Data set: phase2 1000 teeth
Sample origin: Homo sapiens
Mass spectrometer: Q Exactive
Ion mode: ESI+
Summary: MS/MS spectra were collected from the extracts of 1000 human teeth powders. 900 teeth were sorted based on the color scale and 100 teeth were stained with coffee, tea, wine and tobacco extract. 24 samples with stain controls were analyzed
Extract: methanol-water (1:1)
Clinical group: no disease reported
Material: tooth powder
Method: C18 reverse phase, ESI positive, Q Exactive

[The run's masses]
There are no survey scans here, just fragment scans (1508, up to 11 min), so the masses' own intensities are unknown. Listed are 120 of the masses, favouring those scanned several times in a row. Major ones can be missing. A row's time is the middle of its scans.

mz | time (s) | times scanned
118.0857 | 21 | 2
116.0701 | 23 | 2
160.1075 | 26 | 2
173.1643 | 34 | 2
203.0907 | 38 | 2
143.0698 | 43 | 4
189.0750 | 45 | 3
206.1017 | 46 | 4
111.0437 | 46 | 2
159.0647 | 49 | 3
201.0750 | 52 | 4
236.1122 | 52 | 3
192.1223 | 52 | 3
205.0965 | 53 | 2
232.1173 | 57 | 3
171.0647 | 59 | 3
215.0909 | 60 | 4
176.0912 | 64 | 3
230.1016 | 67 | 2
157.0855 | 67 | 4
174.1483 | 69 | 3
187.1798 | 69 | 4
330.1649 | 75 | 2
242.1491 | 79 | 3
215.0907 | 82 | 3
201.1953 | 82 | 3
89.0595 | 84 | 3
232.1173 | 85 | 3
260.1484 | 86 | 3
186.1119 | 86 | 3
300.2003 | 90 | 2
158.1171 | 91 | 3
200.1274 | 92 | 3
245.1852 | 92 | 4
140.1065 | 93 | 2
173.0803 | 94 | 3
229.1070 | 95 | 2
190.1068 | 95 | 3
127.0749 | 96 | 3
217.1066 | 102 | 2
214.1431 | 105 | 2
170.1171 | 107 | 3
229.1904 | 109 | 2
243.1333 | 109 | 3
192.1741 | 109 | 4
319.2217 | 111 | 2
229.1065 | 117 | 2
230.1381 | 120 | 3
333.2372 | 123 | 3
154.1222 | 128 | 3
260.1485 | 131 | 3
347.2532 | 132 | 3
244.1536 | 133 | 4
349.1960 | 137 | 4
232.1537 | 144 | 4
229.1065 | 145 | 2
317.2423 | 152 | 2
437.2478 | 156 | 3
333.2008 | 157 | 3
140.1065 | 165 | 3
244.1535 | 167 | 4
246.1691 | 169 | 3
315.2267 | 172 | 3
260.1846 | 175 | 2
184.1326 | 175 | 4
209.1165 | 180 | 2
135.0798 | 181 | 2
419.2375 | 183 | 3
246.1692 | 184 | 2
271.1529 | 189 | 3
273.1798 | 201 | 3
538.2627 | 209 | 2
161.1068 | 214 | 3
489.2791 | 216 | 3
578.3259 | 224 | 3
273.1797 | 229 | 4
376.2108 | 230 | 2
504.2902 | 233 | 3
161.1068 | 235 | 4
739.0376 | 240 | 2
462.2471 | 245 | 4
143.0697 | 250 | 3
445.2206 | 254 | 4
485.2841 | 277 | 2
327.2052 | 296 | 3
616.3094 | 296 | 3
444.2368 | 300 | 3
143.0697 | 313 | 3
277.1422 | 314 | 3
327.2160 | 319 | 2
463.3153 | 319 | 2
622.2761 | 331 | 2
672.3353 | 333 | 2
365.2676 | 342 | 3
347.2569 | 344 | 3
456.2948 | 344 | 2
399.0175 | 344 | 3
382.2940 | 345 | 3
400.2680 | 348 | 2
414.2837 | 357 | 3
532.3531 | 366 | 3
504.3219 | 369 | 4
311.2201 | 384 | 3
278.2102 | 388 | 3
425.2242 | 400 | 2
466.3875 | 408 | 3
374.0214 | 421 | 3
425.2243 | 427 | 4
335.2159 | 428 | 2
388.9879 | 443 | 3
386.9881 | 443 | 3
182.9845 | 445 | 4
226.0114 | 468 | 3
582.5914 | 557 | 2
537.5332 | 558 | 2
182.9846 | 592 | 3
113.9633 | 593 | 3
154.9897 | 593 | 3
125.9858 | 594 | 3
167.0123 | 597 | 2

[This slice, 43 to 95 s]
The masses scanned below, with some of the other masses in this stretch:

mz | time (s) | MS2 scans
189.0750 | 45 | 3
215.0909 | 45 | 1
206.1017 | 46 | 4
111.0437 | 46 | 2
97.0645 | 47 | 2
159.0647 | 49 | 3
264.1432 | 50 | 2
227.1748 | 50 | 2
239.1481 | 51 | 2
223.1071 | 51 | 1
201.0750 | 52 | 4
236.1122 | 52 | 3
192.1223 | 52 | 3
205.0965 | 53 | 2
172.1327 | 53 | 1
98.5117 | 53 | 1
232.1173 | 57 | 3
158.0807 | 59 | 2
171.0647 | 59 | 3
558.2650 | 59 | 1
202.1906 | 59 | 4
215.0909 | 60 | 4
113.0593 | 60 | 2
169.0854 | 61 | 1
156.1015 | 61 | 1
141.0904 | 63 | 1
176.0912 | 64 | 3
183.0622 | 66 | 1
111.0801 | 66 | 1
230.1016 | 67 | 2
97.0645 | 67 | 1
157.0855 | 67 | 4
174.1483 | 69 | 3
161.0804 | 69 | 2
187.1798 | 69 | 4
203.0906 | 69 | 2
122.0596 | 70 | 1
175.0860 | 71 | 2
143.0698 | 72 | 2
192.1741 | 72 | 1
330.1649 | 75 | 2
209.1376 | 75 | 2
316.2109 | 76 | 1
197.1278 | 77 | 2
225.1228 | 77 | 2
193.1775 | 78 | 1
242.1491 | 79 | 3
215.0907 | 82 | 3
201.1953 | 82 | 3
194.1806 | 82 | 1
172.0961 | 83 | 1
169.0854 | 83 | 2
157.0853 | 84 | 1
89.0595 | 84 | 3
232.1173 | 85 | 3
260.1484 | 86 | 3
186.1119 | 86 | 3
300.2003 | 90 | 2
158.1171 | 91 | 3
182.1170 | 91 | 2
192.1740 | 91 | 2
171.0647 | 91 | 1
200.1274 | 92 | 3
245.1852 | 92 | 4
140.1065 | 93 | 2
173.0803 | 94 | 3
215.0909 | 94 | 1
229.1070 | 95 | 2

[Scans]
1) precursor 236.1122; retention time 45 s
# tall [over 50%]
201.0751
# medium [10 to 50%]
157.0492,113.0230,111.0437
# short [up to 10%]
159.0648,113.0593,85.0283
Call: Ion C9H18NO6+, likely [M+NH4]+ of C9H14O6; structure open.
Peak formulas, by exact mass:
  m/z 201.0751 C9H13O5+ loss of H2O + NH3
  m/z 159.0648 C7H11O4+ loss of C2H7NO2
  m/z 157.0492 C7H9O4+
  m/z 113.0593 C6H9O2+
  m/z 113.0230 C5H5O3+
  m/z 111.0437 C6H7O2+
  m/z 85.0283 C4H5O2+
Ranked candidates for C9H14O6 [M+NH4]+:
  bis(2-hydroxyethyl) 2-methylidenebutanedioate, C=C(CC(=O)OCCO)C(=O)OCCO: 21%
  3-[2-(2-hydroxyethoxy)ethoxycarbonyl]but-3-enoic acid, C=C(CC(=O)O)C(=O)OCCOCCO: 8%
  other: 71%

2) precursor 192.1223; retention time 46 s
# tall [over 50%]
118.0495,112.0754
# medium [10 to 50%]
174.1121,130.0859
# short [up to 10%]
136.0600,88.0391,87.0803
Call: Ion C8H18NO4+, likely [M+H]+ of C8H17NO4; structure open.
Peak formulas, by exact mass:
  m/z 174.1121 C8H16NO3+ loss of H2O
  m/z 136.0600 C4H10NO4+ loss of C4H8
  m/z 130.0859 C6H12NO2+ loss of C2H6O2
  m/z 118.0495 C4H8NO3+ loss of C4H10O
  m/z 112.0754 C6H10NO+
  m/z 88.0391 C3H6NO2+
  m/z 87.0803 C5H11O+

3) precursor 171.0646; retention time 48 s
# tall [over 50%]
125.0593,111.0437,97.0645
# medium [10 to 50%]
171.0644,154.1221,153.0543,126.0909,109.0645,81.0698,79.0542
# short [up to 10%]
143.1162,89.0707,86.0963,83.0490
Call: Composition C8H11O4+; not identified further.
Peak formulas, by exact mass:
  m/z 171.0644 precursor
  m/z 153.0543 C8H9O3+ loss of H2O
  m/z 125.0593 C7H9O2+ loss of CH2O2
  m/z 111.0437 C6H7O2+ loss of C2H4O2
  m/z 109.0645 C7H9O+ loss of CH2O3
  m/z 97.0645 C6H9O+ loss of C2H2O3
  m/z 83.0490 C5H7O+ loss of C3H4O3
  m/z 81.0698 C6H9+ loss of C2H2O4
  m/z 79.0542 C6H7+ loss of C2H4O4

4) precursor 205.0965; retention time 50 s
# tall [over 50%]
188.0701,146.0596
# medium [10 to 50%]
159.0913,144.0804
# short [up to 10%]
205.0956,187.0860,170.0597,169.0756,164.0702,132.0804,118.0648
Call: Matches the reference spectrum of Tryptophan. Formula C11H12N2O2, ion [M+H]+, structure NC(Cc1c[nH]c2ccccc12)C(=O)O. Alternative with the same formula: O=C(O)CNCc1c[nH]c2ccccc12.
Peak formulas, by exact mass:
  m/z 205.0956 precursor
  m/z 188.0701 C11H10NO2+ loss of NH3
  m/z 170.0597 C11H8NO+ loss of H2O + NH3
  m/z 159.0913 C10H11N2+ loss of CH2O2
  m/z 146.0596 C9H8NO+ loss of C2H5NO
  m/z 144.0804 C10H10N+ loss of CH3NO2
  m/z 132.0804 C9H10N+ loss of C2H3NO2
  m/z 118.0648 C8H8N+ loss of C3H5NO2

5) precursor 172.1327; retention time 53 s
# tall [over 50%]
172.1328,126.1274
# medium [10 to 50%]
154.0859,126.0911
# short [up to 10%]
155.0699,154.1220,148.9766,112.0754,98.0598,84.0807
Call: Ion C9H18NO2+, likely [M+H]+ of C9H17NO2; structure open. Class: Carboxylic acids and derivatives.
Peak formulas, by exact mass:
  m/z 172.1328 precursor
  m/z 154.1220 C9H16NO+ loss of H2O
  m/z 126.1274 C8H16N+ loss of CH2O2
  m/z 126.0911 C7H12NO+ loss of C2H6O
  m/z 112.0754 C6H10NO+ loss of C3H8O
  m/z 98.0598 C5H8NO+ loss of C4H10O
  m/z 84.0807 C5H10N+ loss of C4H8O2
Ranked candidates for C9H17NO2 [M+H]+:
  1-(propylamino)cyclopentane-1-carboxylic acid, CCCNC1(C(=O)O)CCCC1: 6%
  NC(CC1CCCCC1)C(=O)O: 4%
  other: 90%

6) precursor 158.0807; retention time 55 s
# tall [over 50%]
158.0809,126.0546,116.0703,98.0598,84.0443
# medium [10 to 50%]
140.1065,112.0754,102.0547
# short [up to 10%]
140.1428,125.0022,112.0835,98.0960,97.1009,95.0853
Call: Composition C7H12NO3+; not identified further.
Peak formulas, by exact mass:
  m/z 158.0809 precursor
  m/z 126.0546 C6H8NO2+ loss of CH4O
  m/z 116.0703 C5H10NO2+ loss of C2H2O
  m/z 112.0754 C6H10NO+ loss of CH2O2
  m/z 102.0547 C4H8NO2+ loss of C3H4O
  m/z 98.0598 C5H8NO+ loss of C2H4O2
  m/z 84.0443 C4H6NO+ loss of C3H6O2

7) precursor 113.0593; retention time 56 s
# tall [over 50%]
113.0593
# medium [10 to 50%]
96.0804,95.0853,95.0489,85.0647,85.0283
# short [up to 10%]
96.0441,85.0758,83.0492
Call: Ion C6H9O2+, likely [M+H]+ of C6H8O2; structure open.
Peak formulas, by exact mass:
  m/z 113.0593 precursor
  m/z 95.0489 C6H7O+ loss of H2O
  m/z 85.0647 C5H9O+ loss of CO
  m/z 85.0283 C4H5O2+ loss of C2H4
  m/z 83.0492 C5H7O+ loss of CH2O
Ranked candidates for C6H8O2 [M+H]+:
  3-Methyl-1,2-cyclopentanedione, CC1CCC(=O)C1=O: 5%
  4-methyl-2-oxopent-3-enal, CC(C)=CC(=O)C=O: 5%
  2-methylpent-2-enedial, CC(C=O)=CCC=O: 3%
  other: 87%

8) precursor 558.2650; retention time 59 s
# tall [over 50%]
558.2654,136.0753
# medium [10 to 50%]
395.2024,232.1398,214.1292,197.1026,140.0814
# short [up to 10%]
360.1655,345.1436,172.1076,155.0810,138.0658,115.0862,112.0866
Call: Ion C26H36N7O7+, likely [M+H]+ of C26H35N7O7; structure open. Class: Polypeptides.
Peak formulas, by exact mass:
  m/z 558.2654 precursor
  m/z 395.2024 C17H27N6O5+
  m/z 360.1655 C17H22N5O4+
  m/z 345.1436 C18H21N2O5+
  m/z 232.1398 C8H18N5O3+
  m/z 214.1292 C8H16N5O2+
  m/z 197.1026 C8H13N4O2+
  m/z 172.1076 C7H14N3O2+
  m/z 155.0810 C7H11N2O2+
  m/z 140.0814 C6H10N3O+
  m/z 138.0658 C6H8N3O+
  m/z 136.0753 C8H10NO+
  m/z 115.0862 C5H11N2O+
  m/z 112.0866 C5H10N3+
Ranked candidates for C26H35N7O7 [M+H]+:
  N=C(N)NCCCC(NC(=O)CN)C(=O)NC(Cc1ccc(O)cc1)C(=O)NC(Cc1ccc(O)cc1)C(=O)O (in silico): 13%
  other: 87%

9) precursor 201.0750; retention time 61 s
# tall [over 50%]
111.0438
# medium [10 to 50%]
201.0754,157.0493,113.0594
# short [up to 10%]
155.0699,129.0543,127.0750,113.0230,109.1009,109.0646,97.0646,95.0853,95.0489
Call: This mass peaks at the same time as that of scan 1, and the two masses fit one molecule, C9H14O6, as [M+NH4]+ there and [M+H-H2O]+ here. That would make the ion C9H13O5+.
Peak formulas, by exact mass:
  m/z 201.0754 precursor
  m/z 157.0493 C7H9O4+ loss of C2H4O
  m/z 155.0699 C8H11O3+ loss of CH2O2
  m/z 129.0543 C6H9O3+ loss of C3H4O2
  m/z 127.0750 C7H11O2+ loss of C2H2O3
  m/z 113.0594 C6H9O2+ loss of C3H4O3
  m/z 113.0230 C5H5O3+ loss of C4H8O2
  m/z 111.0438 C6H7O2+ loss of C3H6O3
  m/z 109.0646 C7H9O+ loss of C2H4O4
  m/z 97.0646 C6H9O+
  m/z 95.0853 C7H11+
  m/z 95.0489 C6H7O+

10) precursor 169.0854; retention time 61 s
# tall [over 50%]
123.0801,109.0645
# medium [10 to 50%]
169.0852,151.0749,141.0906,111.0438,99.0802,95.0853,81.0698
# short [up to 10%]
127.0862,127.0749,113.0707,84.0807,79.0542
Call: Composition C9H13O3+; not identified further.
Peak formulas, by exact mass:
  m/z 169.0852 precursor
  m/z 151.0749 C9H11O2+ loss of H2O
  m/z 141.0906 C8H13O2+ loss of CO
  m/z 127.0749 C7H11O2+ loss of C2H2O
  m/z 123.0801 C8H11O+ loss of CH2O2
  m/z 111.0438 C6H7O2+ loss of C3H6O
  m/z 109.0645 C7H9O+ loss of C2H4O2
  m/z 99.0802 C6H11O+ loss of C3H2O2
  m/z 95.0853 C7H11+ loss of C2H2O3
  m/z 81.0698 C6H9+ loss of C3H4O3
  m/z 79.0542 C6H7+ loss of C3H6O3

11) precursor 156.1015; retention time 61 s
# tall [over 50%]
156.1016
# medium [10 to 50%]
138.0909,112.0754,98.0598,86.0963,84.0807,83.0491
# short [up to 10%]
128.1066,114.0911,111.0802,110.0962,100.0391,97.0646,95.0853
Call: Composition C8H14NO2+; not identified further.
Peak formulas, by exact mass:
  m/z 156.1016 precursor
  m/z 138.0909 C8H12NO+ loss of H2O
  m/z 128.1066 C7H14NO+ loss of CO
  m/z 114.0911 C6H12NO+ loss of C2H2O
  m/z 112.0754 C6H10NO+ loss of C2H4O
  m/z 111.0802 C7H11O+ loss of CH3NO
  m/z 110.0962 C7H12N+ loss of CH2O2
  m/z 100.0391 C4H6NO2+ loss of C4H8
  m/z 98.0598 C5H8NO+ loss of C3H6O
  m/z 97.0646 C6H9O+ loss of C2H5NO
  m/z 95.0853 C7H11+ loss of CH3NO2
  m/z 86.0963 C5H12N+ loss of C3H2O2
  m/z 84.0807 C5H10N+ loss of C3H4O2
  m/z 83.0491 C5H7O+ loss of C3H7NO

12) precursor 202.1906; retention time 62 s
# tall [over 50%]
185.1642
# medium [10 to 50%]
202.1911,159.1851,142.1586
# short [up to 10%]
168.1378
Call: [M+H]+ of C10H23N3O; best candidate, uncertain: 9-aminononylurea, NCCCCCCCCCNC(N)=O. Class: Carboximidic acids and derivatives.
Peak formulas, by exact mass:
  m/z 202.1911 precursor
  m/z 185.1642 C10H21N2O+ loss of NH3
  m/z 159.1851 C9H23N2+ loss of HNCO
  m/z 142.1586 C9H20N+ loss of CH4N2O
Ranked candidates for C10H23N3O [M+H]+:
  9-aminononylurea, NCCCCCCCCCNC(N)=O: 61%
  CC(CN)CC(C)(C)CCNC(N)=O (in silico): 3%
  other: 36%

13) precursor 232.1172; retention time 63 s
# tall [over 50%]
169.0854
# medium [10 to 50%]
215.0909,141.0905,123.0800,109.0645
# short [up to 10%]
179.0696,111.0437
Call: Composition C10H18NO5+; not identified further.
Peak formulas, by exact mass:
  m/z 215.0909 C10H15O5+ loss of NH3
  m/z 179.0696 C10H11O3+ loss of 2 H2O + NH3
  m/z 169.0854 C9H13O3+ loss of CH5NO2
  m/z 141.0905 C8H13O2+ loss of C2H5NO3
  m/z 123.0800 C8H11O+
  m/z 111.0437 C6H7O2+
  m/z 109.0645 C7H9O+

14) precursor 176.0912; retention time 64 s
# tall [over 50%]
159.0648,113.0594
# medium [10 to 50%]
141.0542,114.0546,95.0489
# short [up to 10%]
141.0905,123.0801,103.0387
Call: Ion C7H14NO4+, likely [M+NH4]+ of C7H10O4; structure open.
Peak formulas, by exact mass:
  m/z 159.0648 C7H11O4+ loss of NH3
  m/z 141.0542 C7H9O3+ loss of H2O + NH3
  m/z 113.0594 C6H9O2+ loss of CH5NO2
  m/z 103.0387 C4H7O3+ loss of C3H7NO
  m/z 95.0489 C6H7O+

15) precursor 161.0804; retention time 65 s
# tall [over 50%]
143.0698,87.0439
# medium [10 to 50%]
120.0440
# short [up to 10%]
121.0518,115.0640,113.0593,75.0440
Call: Ion C7H13O4+, likely [M+H]+ of C7H12O4; structure open.
Peak formulas, by exact mass:
  m/z 143.0698 C7H11O3+ loss of H2O
  m/z 113.0593 C6H9O2+ loss of CH4O2
  m/z 87.0439 C4H7O2+ loss of C3H6O2
  m/z 75.0440 C3H7O2+ loss of C4H6O2
Ranked candidates for C7H12O4 [M+H]+:
  1,3-dihydroxypropan-2-yl (Z)-but-2-enoate, CC=CC(=O)OC(CO)CO: 10%
  2,3-dihydroxypropyl 2-methylprop-2-enoate, C=C(C)C(=O)OCC(O)CO: 4%
  2,3-dihydroxypropyl but-3-enoate, C=CCC(=O)OCC(O)CO: 4%
  other: 82%

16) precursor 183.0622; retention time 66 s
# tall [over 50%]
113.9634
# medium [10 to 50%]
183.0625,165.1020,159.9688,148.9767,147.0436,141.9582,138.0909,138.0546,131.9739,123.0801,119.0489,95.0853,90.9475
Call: Appears at about the same time as scan 15, and together they fit one molecule, C7H12O4, as [M+H]+ there and [M+Na]+ here. That would make the ion C7H12NaO4+.

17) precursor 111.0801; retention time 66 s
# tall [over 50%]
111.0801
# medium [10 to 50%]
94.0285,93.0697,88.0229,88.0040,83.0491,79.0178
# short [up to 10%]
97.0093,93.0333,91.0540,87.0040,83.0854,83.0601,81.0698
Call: Ion C7H11O+, likely [M+H]+ of C7H10O; structure open.

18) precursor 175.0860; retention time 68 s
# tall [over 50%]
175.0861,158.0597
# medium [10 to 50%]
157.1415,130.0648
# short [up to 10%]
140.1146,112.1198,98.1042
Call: Ion C10H11N2O+, likely [M+H]+ of C10H10N2O; structure open.
Peak formulas, by exact mass:
  m/z 175.0861 precursor
  m/z 158.0597 C10H8NO+ loss of NH3
  m/z 130.0648 C9H8N+ loss of CH3NO

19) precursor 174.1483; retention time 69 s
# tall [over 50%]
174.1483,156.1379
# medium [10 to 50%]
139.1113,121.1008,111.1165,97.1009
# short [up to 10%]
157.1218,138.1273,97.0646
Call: [M+H]+ of C9H19NO2; best candidate, uncertain: 9-aminononanoic acid, NCCCCCCCCC(=O)O.
Peak formulas, by exact mass:
  m/z 174.1483 precursor
  m/z 157.1218 C9H17O2+ loss of NH3
  m/z 156.1379 C9H18NO+ loss of H2O
  m/z 139.1113 C9H15O+ loss of H2O + NH3
  m/z 138.1273 C9H16N+ loss of 2 H2O
  m/z 121.1008 C9H13+ loss of 2 H2O + NH3
  m/z 111.1165 C8H15+ loss of CH5NO2
  m/z 97.1009 C7H13+ loss of C2H7NO2
  m/z 97.0646 C6H9O+
Ranked candidates for C9H19NO2 [M+H]+:
  9-aminononanoic acid, NCCCCCCCCC(=O)O: 63%
  other: 37%

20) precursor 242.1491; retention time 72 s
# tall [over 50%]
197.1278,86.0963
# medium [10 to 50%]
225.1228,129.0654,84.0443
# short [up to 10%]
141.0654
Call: Tentatively CC(C)CC1NC(=O)C(CCC(N)=O)NC1=O or a related isomer (C11H19N3O3, [M+H]+). Class: Carboxylic acids and derivatives.
Peak formulas, by exact mass:
  m/z 225.1228 C11H17N2O3+ loss of NH3
  m/z 197.1278 C10H17N2O2+ loss of CH3NO
  m/z 141.0654 C6H9N2O2+
  m/z 129.0654 C5H9N2O2+
  m/z 86.0963 C5H12N+
  m/z 84.0443 C4H6NO+

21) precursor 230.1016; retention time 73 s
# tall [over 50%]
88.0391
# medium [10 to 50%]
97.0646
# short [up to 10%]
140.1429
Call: Tentative composition C10H16NO5+. Class: Carboxylic acids and derivatives.
Peak formulas, by exact mass:
  m/z 97.0646 C6H9O+
  m/z 88.0391 C3H6NO2+

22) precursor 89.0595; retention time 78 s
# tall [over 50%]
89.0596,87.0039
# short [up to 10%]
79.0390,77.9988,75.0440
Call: Composition C4H9O2+; not identified further. A better scan would help confirm this.

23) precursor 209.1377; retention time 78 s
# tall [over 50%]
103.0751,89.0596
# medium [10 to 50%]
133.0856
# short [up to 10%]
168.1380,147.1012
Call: Likely COCCOCCOCCOCCO (C9H20O5, [M+H]+). Class: Organooxygen compounds.
Peak formulas, by exact mass:
  m/z 147.1012 C7H15O3+ (*CCOCCOCCOC)
  m/z 133.0856 C6H13O3+ loss of C3H8O2
  m/z 103.0751 C5H11O2+ (*CCOCCOC)
  m/z 89.0596 C4H9O2+
Ranked candidates for C9H20O5 [M+H]+:
  COCCOCCOCCOCCO: 82%
  other: 18%

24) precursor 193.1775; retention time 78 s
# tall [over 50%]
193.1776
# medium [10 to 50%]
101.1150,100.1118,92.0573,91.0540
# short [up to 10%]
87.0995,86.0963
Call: Composition C13H22N+; not identified further. Class: Benzene and substituted derivatives. The selected precursor is its M+1 isotope peak.

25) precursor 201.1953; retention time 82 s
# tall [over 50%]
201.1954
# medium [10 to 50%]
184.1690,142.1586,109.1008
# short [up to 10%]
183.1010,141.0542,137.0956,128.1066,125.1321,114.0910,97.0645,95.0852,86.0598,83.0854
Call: Ion C11H25N2O+, likely [M+H]+ of C11H24N2O; structure open.
Peak formulas, by exact mass:
  m/z 201.1954 precursor
  m/z 184.1690 C11H22NO+ loss of NH3
  m/z 142.1586 C9H20N+ loss of C2H5NO
  m/z 128.1066 C7H14NO+ loss of C4H11N
  m/z 125.1321 C9H17+ loss of C2H8N2O
  m/z 114.0910 C6H12NO+ loss of C5H13N
  m/z 109.1008 C8H13+
  m/z 97.0645 C6H9O+
  m/z 95.0852 C7H11+
  m/z 86.0598 C4H8NO+
  m/z 83.0854 C6H11+

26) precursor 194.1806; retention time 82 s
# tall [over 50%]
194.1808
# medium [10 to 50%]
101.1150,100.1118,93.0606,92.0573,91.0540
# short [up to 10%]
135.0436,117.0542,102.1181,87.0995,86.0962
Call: Unknown.

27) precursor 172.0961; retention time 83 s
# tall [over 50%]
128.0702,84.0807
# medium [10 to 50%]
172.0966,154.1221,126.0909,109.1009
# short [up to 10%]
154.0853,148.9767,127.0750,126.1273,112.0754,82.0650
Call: Ion C8H14NO3+, likely [M+H]+ of C8H13NO3; structure open.
Peak formulas, by exact mass:
  m/z 172.0966 precursor
  m/z 154.0853 C8H12NO2+ loss of H2O
  m/z 128.0702 C6H10NO2+ loss of C2H4O
  m/z 127.0750 C7H11O2+ loss of CH3NO
  m/z 126.0909 C7H12NO+ loss of CH2O2
  m/z 112.0754 C6H10NO+ loss of C2H4O2
  m/z 84.0807 C5H10N+ loss of C3H4O3
  m/z 82.0650 C5H8N+ loss of C3H6O3

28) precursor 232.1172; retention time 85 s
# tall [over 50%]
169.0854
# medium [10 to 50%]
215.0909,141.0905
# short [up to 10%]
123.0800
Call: Composition C10H18NO5+; not identified further.
Peak formulas, by exact mass:
  m/z 215.0909 C10H15O5+ loss of NH3
  m/z 169.0854 C9H13O3+ loss of CH5NO2
  m/z 141.0905 C8H13O2+ loss of C2H5NO3
  m/z 123.0800 C8H11O+

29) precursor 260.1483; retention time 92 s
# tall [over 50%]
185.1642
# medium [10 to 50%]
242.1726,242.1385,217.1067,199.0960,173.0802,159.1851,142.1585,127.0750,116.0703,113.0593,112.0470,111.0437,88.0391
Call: Ion C12H22NO5+, likely [M+H]+ of C12H21NO5; structure open.
Peak formulas, by exact mass:
  m/z 242.1385 C12H20NO4+ loss of H2O
  m/z 217.1067 C10H17O5+ loss of C2H5N
  m/z 199.0960 C10H15O4+ loss of C2H7NO
  m/z 173.0802 C8H13O4+ loss of C4H9NO
  m/z 142.1585 C9H20N+
  m/z 127.0750 C7H11O2+
  m/z 116.0703 C5H10NO2+
  m/z 113.0593 C6H9O2+
  m/z 111.0437 C6H7O2+
  m/z 88.0391 C3H6NO2+

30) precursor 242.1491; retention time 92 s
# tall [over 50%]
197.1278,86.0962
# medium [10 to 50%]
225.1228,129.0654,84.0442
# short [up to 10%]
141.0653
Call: Tentatively CC(C)CC1NC(=O)C(CCC(N)=O)NC1=O or a related isomer (C11H19N3O3, [M+H]+). Class: Carboxylic acids and derivatives.
Peak formulas, by exact mass:
  m/z 225.1228 C11H17N2O3+ loss of NH3
  m/z 197.1278 C10H17N2O2+ loss of CH3NO
  m/z 141.0653 C6H9N2O2+
  m/z 129.0654 C5H9N2O2+
  m/z 86.0962 C5H12N+
  m/z 84.0442 C4H6NO+

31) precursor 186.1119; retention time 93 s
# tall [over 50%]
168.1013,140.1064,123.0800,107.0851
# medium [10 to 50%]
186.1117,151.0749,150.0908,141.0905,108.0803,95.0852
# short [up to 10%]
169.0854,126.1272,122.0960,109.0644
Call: Ion C9H16NO3+, likely [M+H]+ of C9H15NO3; structure open.
Peak formulas, by exact mass:
  m/z 186.1117 precursor
  m/z 169.0854 C9H13O3+ loss of NH3
  m/z 168.1013 C9H14NO2+ loss of H2O
  m/z 151.0749 C9H11O2+ loss of H2O + NH3
  m/z 150.0908 C9H12NO+ loss of 2 H2O
  m/z 141.0905 C8H13O2+ loss of CH3NO
  m/z 140.1064 C8H14NO+ loss of CH2O2
  m/z 123.0800 C8H11O+ loss of CH5NO2
  m/z 122.0960 C8H12N+ loss of CH2O2 + H2O
  m/z 109.0644 C7H9O+ loss of C2H7NO2
  m/z 108.0803 C7H10N+ loss of C2H6O3
  m/z 107.0851 C8H11+ loss of CH5NO3
  m/z 95.0852 C7H11+ loss of C2H5NO3

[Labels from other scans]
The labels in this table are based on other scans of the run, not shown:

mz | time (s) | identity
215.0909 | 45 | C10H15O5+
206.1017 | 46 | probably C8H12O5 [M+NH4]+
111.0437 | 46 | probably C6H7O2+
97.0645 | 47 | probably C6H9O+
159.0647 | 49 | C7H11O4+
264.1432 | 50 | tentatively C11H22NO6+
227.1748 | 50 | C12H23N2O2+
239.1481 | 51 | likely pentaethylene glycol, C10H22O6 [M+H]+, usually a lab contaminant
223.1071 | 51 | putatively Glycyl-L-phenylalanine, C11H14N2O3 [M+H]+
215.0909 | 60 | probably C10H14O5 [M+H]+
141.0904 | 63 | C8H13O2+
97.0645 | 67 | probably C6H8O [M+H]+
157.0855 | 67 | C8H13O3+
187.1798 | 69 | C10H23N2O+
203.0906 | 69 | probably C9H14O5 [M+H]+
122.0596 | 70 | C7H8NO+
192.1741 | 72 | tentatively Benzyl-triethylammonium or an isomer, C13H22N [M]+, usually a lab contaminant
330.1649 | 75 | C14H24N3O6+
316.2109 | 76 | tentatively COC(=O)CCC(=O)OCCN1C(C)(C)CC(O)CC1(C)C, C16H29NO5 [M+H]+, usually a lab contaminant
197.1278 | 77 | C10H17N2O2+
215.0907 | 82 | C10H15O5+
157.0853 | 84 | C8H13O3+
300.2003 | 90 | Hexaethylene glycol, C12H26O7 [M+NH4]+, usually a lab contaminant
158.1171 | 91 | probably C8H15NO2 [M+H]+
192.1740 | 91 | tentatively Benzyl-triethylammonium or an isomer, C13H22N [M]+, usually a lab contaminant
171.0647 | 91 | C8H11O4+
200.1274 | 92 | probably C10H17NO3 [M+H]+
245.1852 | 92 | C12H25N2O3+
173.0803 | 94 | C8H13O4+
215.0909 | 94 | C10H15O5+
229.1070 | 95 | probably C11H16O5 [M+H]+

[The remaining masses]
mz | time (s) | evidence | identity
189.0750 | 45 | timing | probably [M+H]+ of the molecule that gives 206.1017 (C8H12O5)
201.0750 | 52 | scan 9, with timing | probably [M+H-H2O]+ of the molecule that gives 236.1122 (C9H14O6)
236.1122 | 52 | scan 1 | probably C9H14O6 [M+NH4]+
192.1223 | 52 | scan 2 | probably C8H17NO4 [M+H]+
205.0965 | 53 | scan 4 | putatively Tryptophan or an isomer, C11H12N2O2 [M+H]+
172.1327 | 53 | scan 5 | probably C9H17NO2 [M+H]+
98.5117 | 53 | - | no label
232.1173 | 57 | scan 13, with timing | probably [M+NH4]+ of the molecule that gives 215.0909 (C10H14O5)
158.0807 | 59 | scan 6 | C7H12NO3+
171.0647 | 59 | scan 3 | C8H11O4+
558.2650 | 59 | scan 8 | probably C26H35N7O7 [M+H]+
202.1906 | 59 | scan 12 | tentatively 9-aminononylurea, C10H23N3O [M+H]+
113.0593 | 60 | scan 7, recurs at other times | probably C6H8O2 [M+H]+ (perhaps background, or a peak's tail)
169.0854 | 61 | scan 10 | C9H13O3+
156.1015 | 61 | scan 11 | C8H14NO2+
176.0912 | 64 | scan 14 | probably C7H10O4 [M+NH4]+
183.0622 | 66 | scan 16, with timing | probably [M+Na]+ of the molecule that gives 161.0804 (C7H12O4)
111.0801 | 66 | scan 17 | probably C7H10O [M+H]+
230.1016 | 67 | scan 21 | tentatively C10H16NO5+
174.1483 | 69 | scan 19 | tentatively 9-aminononanoic acid, C9H19NO2 [M+H]+
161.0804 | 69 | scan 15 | probably C7H12O4 [M+H]+
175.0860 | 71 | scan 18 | probably C10H10N2O [M+H]+
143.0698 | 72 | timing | probably [M+H-H2O]+ of the molecule that gives 161.0804 (C7H12O4)
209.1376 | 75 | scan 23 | likely COCCOCCOCCOCCO, C9H20O5 [M+H]+, usually a lab contaminant
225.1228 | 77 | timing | probably [M+H-NH3]+ of the molecule that gives 242.1491 (tentatively CC(C)CC1NC(=O)C(CCC(N)=O)NC1=O or an isomer)
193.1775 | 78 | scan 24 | perhaps an isotope peak of C13H22N+
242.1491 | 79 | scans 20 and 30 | tentatively CC(C)CC1NC(=O)C(CCC(N)=O)NC1=O or an isomer, C11H19N3O3 [M+H]+
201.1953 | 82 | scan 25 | probably C11H24N2O [M+H]+
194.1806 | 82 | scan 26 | no label
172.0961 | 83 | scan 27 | probably C8H13NO3 [M+H]+
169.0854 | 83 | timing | probably [M+H-NH3]+ of the molecule that gives 186.1119 (C9H15NO3)
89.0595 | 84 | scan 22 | probably C4H9O2+
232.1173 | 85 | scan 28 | C10H18NO5+
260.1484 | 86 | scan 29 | probably C12H21NO5 [M+H]+
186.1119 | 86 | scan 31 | probably C9H15NO3 [M+H]+
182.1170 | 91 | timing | probably [M+H-H2O]+ of the molecule that gives 200.1274 (C10H17NO3)
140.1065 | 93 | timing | probably [M+H-H2O]+ of the molecule that gives 158.1171 (C8H15NO2)

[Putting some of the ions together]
- At 46 s, 2 masses probably come from one molecule, C8H12O5: 206.1017 [M+NH4]+ and 189.0750 [M+H]+.
- At 52 s, 2 masses probably come from one molecule, C9H14O6: 236.1122 [M+NH4]+ and 201.0750 [M+H-H2O]+.
- At 60 s, 2 masses probably come from one molecule, C10H14O5: 215.0909 [M+H]+ and 232.1173 [M+NH4]+.
- At 69 s, 3 masses probably come from one molecule, C7H12O4: 161.0804 [M+H]+, 183.0622 [M+Na]+ and 143.0698 [M+H-H2O]+.
- At 79 s, 2 masses probably come from one molecule, tentatively CC(C)CC1NC(=O)C(CCC(N)=O)NC1=O or an isomer (C11H19N3O3): 242.1491 [M+H]+ and 225.1228 [M+H-NH3]+.
- At 86 s, 2 masses probably come from one molecule, C9H15NO3: 186.1119 [M+H]+ and 169.0854 [M+H-NH3]+.
- At 91 s, 2 masses probably come from one molecule, C8H15NO2: 158.1171 [M+H]+ and 140.1065 [M+H-H2O]+.
- At 92 s, 2 masses probably come from one molecule, C10H17NO3: 200.1274 [M+H]+ and 182.1170 [M+H-H2O]+.